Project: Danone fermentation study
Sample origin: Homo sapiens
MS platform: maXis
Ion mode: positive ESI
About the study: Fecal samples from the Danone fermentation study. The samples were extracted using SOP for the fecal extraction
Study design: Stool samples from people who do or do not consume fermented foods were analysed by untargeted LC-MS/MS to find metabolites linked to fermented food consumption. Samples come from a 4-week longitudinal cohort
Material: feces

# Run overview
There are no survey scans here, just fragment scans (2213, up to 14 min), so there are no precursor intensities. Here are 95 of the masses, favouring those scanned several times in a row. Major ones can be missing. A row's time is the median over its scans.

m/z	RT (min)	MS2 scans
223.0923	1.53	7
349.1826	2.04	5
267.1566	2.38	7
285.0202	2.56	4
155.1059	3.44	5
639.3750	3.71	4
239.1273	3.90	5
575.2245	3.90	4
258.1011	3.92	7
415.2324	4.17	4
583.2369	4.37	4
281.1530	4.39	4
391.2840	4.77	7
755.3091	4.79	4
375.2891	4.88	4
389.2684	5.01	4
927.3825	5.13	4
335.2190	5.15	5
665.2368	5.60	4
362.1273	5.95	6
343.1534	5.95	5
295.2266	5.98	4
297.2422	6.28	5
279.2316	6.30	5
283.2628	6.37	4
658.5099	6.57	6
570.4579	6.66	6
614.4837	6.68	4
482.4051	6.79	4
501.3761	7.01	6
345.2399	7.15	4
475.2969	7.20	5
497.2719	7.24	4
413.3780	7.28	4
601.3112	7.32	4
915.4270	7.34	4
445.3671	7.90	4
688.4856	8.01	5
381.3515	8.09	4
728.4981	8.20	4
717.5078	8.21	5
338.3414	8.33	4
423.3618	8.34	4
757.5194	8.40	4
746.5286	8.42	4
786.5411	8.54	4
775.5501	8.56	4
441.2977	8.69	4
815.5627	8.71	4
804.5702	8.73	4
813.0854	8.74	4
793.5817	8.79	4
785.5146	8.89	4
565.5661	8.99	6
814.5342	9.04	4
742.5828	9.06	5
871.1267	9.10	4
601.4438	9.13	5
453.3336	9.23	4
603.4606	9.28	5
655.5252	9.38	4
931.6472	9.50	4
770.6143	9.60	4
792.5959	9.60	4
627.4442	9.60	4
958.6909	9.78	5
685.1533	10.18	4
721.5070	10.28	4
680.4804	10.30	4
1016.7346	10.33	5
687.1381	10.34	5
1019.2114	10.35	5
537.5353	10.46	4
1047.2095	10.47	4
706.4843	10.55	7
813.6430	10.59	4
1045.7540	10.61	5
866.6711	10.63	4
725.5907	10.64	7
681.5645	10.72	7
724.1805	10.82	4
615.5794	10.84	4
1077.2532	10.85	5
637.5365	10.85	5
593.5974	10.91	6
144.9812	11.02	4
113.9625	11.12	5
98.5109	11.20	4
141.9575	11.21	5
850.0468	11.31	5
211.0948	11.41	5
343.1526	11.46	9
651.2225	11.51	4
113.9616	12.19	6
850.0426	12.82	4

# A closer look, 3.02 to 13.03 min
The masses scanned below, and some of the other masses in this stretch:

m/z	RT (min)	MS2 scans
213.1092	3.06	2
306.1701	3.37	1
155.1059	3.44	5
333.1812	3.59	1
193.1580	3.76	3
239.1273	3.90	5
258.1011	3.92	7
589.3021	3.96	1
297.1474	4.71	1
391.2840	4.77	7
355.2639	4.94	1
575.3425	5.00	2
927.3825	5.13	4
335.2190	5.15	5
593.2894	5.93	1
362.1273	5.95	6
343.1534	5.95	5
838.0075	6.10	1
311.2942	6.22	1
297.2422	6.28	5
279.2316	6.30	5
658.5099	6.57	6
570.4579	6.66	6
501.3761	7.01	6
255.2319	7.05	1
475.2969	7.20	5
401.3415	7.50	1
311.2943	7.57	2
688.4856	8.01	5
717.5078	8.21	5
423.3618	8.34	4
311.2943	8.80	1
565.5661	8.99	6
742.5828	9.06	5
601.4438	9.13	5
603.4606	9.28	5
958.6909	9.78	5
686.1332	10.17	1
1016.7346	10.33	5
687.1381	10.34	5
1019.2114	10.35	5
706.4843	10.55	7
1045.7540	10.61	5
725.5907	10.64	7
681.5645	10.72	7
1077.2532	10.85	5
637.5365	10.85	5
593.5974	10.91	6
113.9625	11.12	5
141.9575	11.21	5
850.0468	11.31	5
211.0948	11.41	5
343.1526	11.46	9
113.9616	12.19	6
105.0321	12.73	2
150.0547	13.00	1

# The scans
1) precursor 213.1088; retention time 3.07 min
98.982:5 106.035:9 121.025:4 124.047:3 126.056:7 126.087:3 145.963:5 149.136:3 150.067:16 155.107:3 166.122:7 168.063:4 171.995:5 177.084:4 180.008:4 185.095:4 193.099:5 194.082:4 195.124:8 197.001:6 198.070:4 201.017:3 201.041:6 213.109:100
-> No formula scored well. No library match.

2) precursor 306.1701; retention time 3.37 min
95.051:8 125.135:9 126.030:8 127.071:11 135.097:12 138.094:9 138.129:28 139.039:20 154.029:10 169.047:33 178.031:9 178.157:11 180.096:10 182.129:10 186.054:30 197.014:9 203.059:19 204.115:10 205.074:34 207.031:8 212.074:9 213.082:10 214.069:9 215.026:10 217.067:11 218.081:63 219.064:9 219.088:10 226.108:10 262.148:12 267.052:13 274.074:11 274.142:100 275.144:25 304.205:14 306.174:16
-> Composition C17H24NO4+; not identified further.
Peak formulas, by exact mass: 139.039 C7H7O3+ | 205.074 C11H11NO3+• | 218.081 C12H12NO3+ (C5H12O lost) | 219.064 C12H11O4+ (C5H13N lost) | 219.088 C12H13NO3+• | 226.108 C11H16NO4+ (C6H8 lost) | 274.142 C16H20NO3+ (CH4O lost)
Possible structures for C17H23NO4 [M+H]+ (probability): Lunacridine, COc1c(CC(O)C(C)C)c(=O)n(C)c2c(OC)cccc12, p=31% | other, p=69%

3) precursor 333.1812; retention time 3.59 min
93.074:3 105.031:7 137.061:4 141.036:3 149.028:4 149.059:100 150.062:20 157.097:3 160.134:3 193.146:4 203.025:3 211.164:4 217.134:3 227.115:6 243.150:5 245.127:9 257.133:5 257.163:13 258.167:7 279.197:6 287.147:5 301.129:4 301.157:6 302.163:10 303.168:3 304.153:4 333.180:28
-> Composition C18H25N2O4+; not identified further.
Peak formulas, by exact mass: 149.059 C9H9O2+ | 243.150 C15H19N2O+ (C3H6O3 lost) | 245.127 C14H17N2O2+ (C4H8O2 lost) | 257.163 C16H21N2O+ (C2H4O3 lost) | 302.163 C17H22N2O3+• | 333.180 C18H25N2O4+ precursor

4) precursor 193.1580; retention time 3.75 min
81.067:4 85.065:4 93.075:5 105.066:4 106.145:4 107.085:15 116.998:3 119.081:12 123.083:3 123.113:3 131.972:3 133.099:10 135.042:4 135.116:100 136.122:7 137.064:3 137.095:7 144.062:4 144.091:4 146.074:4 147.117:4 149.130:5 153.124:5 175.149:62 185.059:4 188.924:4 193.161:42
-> Composition C13H21O+; not identified further.
Peak formulas, by exact mass: 85.065 C5H9O+ | 107.085 C8H11+ (C5H10O lost) | 135.116 C10H15+ (C3H6O lost) | 137.095 C9H13O+ (C4H8 lost) | 147.117 C11H15+ (C2H6O lost)
Possible structures for C13H20O [M+H]+ (probability): Ionone, CC(=O)C=CC1C(C)=CCCC1(C)C, p=44% | 1-(3-methyl-6-prop-1-en-2-ylcyclohex-2-en-1-yl)propan-2-one, C=C(C)C1CCC(C)=CC1CC(C)=O, p=5% | other, p=51%

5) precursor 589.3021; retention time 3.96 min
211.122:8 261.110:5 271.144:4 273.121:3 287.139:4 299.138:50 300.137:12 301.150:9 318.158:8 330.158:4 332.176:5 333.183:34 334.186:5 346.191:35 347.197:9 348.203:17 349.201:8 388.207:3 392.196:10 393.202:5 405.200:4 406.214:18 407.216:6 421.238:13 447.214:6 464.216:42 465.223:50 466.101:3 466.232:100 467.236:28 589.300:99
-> Ion C33H41N4O6+, likely [M+H]+ of C33H40N4O6; structure open. Likely class: Tetrapyrroles and derivatives.
Peak formulas, by exact mass: 211.122 C14H15N2+ | 287.139 C16H19N2O3+ | 299.138 C17H19N2O3+ | 300.137 C21H18NO+ | 301.150 C12H21N4O5+ | 318.158 C20H20N3O+ | 330.158 C21H20N3O+ | 332.176 C21H22N3O+ | 333.183 C23H25O2+ | 346.191 C22H24N3O+ | 347.197 C19H27N2O4+ | 348.203 C19H28N2O4+• | 392.196 C23H26N3O3+ | 393.202 C20H29N2O6+ | 447.214 C28H31O5+ | 464.216 C26H30N3O5+ | 465.223 C28H33O6+ | 466.232 C26H32N3O5+ | 589.300 C33H41N4O6+ precursor
Possible structures for C33H40N4O6 [M+H]+ (probability): CC=C1C(=CC2=NC(=Cc3[nH]c(CC4NC(=O)C(CC)=C4C)c(C)c3CCC(=O)O)C(CCC(=O)O)=C2C)NC(=O)C1C (in silico), p=12% | other, p=88%

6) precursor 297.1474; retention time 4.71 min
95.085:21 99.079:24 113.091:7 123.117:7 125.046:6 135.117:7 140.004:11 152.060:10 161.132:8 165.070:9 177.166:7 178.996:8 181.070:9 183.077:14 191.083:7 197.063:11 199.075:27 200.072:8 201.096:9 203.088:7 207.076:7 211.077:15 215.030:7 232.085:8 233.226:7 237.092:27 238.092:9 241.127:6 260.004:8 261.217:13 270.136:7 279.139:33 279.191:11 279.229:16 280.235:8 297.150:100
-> Precursor loses HCN to 270.136. Fragments with one fitting formula: 161.132 C12H17+, 135.117 C10H15+, 123.117 C9H15+, 95.085 C7H11+. No formula scored well. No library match.

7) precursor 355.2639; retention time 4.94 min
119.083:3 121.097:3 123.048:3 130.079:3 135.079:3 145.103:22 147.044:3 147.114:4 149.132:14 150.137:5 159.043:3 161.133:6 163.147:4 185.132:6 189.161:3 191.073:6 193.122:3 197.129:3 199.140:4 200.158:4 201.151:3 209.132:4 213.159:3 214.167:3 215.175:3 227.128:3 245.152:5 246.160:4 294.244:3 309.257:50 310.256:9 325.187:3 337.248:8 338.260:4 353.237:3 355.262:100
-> Composition C24H35O2+; not identified further. Possibly formed in the source.
Peak formulas, by exact mass: 135.079 C9H11O+ | 147.044 C9H7O2+ | 149.132 C11H17+ | 163.147 C12H19+ | 185.132 C14H17+ | 193.122 C12H17O2+ | 209.132 C16H17+ | 245.152 C16H21O2+ | 309.257 C23H33+ (CH2O2 lost) | 355.262 C24H35O2+ precursor

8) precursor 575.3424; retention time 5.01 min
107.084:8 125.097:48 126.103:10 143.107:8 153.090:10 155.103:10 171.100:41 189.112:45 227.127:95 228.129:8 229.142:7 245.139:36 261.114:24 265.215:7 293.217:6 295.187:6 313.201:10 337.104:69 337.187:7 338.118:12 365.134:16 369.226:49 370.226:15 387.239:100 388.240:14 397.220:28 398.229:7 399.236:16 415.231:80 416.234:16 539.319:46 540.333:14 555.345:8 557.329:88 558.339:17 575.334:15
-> Ion C29H51O11+, likely [M+H]+ of C29H50O11; structure open. Likely class: Glycerolipids.
Peak formulas, by exact mass: 107.084 C8H11+ | 125.097 C8H13O+ | 143.107 C8H15O2+ | 153.090 C9H13O2+ | 189.112 C9H17O4+ | 227.127 C12H19O4+ | 229.142 C12H21O4+ | 245.139 C12H21O5+ | 265.215 C17H29O2+ | 313.201 C17H29O5+ | 369.226 C20H33O6+ | 387.239 C20H35O7+ | 397.220 C21H33O7+ | 399.236 C21H35O7+ | 415.231 C21H35O8+ | 539.319 C29H47O9+ (2 H2O lost) | 557.329 C29H49O10+ (H2O lost) | 558.339 C29H50O10+• | 575.334 C29H51O11+ precursor

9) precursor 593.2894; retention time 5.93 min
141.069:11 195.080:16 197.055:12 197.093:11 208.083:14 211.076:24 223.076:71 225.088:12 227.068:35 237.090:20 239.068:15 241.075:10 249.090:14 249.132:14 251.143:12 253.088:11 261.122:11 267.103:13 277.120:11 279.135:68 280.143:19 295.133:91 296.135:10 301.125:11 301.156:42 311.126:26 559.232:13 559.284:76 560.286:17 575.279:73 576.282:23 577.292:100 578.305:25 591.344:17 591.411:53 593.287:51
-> Precursor loses H2O to 575.279. Fragments with one fitting formula: 141.069 C11H9+. Formula candidates: C30H45N2O8S+, score 0.19. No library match.

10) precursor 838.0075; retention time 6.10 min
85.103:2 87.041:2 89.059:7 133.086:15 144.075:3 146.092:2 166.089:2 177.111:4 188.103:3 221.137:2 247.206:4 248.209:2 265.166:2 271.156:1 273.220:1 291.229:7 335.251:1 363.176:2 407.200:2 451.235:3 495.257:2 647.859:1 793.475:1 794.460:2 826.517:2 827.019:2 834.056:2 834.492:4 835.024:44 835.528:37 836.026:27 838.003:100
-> Fragments with one fitting formula: 144.075 C5H10N3O2+, 133.086 C6H13O3+, 89.059 C4H9O2+. No formula scored well. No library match.

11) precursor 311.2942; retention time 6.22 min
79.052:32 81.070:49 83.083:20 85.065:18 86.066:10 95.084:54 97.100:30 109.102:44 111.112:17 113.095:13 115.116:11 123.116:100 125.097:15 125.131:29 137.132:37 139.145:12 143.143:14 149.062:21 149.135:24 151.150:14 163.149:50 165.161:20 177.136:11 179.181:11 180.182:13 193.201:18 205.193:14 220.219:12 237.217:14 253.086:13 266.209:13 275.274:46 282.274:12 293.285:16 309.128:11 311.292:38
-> Composition C20H39O2+; not identified further.

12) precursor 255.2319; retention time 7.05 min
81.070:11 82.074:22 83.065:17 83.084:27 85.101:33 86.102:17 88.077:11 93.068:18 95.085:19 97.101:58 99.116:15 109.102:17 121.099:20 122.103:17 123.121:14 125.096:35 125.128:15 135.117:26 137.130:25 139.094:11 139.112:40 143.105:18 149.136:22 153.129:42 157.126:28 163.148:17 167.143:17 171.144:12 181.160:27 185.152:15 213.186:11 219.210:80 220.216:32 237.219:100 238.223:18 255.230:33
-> Composition C16H31O2+; not identified further.
Peak formulas, by exact mass: 81.070 C6H9+ | 83.084 C6H11+ | 85.101 C6H13+ | 95.085 C7H11+ | 97.101 C7H13+ | 99.116 C7H15+ | 125.096 C8H13O+ | 135.117 C10H15+ | 139.112 C9H15O+ | 167.143 C11H19O+ (C5H12O lost) | 185.152 C11H21O2+ (C5H10 lost) | 219.210 C16H27+ (2 H2O lost) | 237.219 C16H29O+ (H2O lost) | 255.230 C16H31O2+ precursor

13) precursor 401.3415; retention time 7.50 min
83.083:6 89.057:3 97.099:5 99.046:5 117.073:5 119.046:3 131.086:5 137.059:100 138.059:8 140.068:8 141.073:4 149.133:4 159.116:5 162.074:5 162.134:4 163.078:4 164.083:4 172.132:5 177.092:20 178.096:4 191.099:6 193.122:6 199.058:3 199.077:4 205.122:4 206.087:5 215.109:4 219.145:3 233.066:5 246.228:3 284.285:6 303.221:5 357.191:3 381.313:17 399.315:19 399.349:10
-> Composition C27H45O2+; not identified further.
Peak formulas, by exact mass: 131.086 C10H11+ | 137.059 C8H9O2+ | 159.116 C12H15+ | 193.122 C12H17O2+
Possible structures for C27H44O2 [M+H]+ (probability): CC(=CCCC1(C)CCc2cc(O)cc(C)c2O1)CCCC(C)CCCC(C)C, p=5% | CC(C)=CCCC(C)CCCC(C)CCCC1(C)CCc2cc(O)cc(C)c2O1, p=4% | CC(=CCCC(C)CCCC1(C)CCc2cc(O)cc(C)c2O1)CCCC(C)C, p=4% | other, p=87%

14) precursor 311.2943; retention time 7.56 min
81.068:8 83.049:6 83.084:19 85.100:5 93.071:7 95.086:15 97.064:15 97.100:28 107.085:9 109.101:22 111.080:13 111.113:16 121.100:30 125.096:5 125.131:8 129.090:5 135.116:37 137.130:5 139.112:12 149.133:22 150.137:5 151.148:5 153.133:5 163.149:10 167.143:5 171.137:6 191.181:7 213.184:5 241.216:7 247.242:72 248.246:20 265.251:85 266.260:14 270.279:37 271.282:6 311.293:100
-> Composition C20H39O2+; not identified further. Possibly formed in the source.
Peak formulas, by exact mass: 83.049 C5H7O+ | 85.100 C6H13+ | 97.064 C6H9O+ | 97.100 C7H13+ | 107.085 C8H11+ | 109.101 C8H13+ | 111.080 C7H11O+ | 121.100 C9H13+ | 125.096 C8H13O+ | 129.090 C7H13O2+ | 135.116 C10H15+ | 149.133 C11H17+ | 151.148 C11H19+ | 167.143 C11H19O+ | 171.137 C10H19O2+ | 213.184 C13H25O2+ (C7H14 lost) | 241.216 C15H29O2+ (C5H10 lost) | 247.242 C18H31+ | 265.251 C18H33O+ (C2H6O lost) | 311.293 C20H39O2+ precursor

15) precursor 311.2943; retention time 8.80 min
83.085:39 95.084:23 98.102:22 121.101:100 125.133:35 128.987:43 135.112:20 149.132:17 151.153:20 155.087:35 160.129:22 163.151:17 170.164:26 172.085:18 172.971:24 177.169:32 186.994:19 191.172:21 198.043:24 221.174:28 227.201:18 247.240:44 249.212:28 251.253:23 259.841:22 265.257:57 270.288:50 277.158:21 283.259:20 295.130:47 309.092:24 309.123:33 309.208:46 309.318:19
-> Probably FA 18:1 ethyl ester, C20H38O2, as [M+H]+. Some main peaks are unassigned, so the spectrum may be mixed.

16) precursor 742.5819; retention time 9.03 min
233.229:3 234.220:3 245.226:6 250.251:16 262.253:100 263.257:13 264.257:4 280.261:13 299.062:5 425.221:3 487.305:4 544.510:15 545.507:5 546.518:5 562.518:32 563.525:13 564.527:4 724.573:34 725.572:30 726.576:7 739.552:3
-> Composition C42H80NO9+; not identified further. Likely class: Sphingolipids.
Peak formulas, by exact mass: 245.226 C18H29+ | 250.251 C17H32N+ | 262.253 C18H32N+ | 280.261 C18H34NO+ | 545.507 C40H65+ | 562.518 C36H68NO3+ | 724.573 C42H78NO8+ (H2O lost)

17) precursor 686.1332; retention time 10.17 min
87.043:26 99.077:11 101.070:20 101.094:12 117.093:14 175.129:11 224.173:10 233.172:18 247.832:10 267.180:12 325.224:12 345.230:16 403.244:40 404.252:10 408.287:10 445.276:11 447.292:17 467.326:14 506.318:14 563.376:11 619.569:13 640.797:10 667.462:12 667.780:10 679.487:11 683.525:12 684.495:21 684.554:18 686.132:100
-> Fragments with one fitting formula: 101.070 C4H9N2O+, 87.043 C4H7O2+. No formula scored well. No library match.

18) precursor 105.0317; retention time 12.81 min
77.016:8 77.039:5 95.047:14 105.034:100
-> Tentative composition C7H5O+.

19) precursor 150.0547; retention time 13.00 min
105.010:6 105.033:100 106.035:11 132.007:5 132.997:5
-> Composition C8H8NO2+; not identified further.
Peak formulas, by exact mass: 105.033 C7H5O+ (CH3NO lost)

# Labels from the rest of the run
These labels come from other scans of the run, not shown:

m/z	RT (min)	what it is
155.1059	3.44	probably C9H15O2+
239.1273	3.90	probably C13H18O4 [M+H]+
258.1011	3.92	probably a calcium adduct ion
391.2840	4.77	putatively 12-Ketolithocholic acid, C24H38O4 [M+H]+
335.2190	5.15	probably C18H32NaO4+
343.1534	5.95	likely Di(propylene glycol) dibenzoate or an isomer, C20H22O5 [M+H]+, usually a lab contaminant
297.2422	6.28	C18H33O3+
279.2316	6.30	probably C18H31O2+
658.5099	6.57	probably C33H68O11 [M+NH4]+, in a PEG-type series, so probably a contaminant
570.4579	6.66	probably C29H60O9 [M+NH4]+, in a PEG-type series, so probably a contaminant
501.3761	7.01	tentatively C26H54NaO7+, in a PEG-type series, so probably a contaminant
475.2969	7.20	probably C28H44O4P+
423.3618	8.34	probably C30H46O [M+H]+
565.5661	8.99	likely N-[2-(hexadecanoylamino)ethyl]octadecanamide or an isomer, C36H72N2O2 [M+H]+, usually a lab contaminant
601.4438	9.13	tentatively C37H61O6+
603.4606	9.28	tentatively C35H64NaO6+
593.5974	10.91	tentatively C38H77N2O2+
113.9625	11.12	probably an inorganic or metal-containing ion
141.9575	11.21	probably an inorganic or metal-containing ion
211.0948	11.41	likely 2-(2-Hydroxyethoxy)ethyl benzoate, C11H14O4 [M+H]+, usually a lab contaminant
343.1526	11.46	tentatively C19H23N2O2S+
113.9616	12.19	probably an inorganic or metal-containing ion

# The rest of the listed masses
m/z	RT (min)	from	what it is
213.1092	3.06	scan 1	not assigned
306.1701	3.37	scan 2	C17H24NO4+
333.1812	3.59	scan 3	C18H25N2O4+
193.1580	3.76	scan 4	C13H21O+
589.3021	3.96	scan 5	probably C33H40N4O6 [M+H]+
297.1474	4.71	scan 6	not assigned
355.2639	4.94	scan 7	C24H35O2+
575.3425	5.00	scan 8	probably C29H50O11 [M+H]+
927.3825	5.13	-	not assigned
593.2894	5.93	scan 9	not assigned
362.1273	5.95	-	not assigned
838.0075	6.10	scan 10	not assigned
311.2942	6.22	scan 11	probably C20H39O2+
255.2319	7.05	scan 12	C16H31O2+
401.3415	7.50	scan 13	C27H45O2+
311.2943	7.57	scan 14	C20H39O2+
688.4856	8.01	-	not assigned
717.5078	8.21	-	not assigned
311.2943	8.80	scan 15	likely FA 18:1 ethyl ester, C20H38O2 [M+H]+ (the spectrum may be mixed)
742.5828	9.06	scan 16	C42H80NO9+
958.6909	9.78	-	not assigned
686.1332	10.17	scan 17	not assigned
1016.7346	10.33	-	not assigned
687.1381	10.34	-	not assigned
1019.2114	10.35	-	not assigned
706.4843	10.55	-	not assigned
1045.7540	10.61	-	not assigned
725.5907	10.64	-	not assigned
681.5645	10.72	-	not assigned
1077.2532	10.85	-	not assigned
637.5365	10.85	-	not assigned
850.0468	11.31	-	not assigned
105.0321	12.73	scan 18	tentatively C7H5O+
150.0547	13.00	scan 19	C8H8NO2+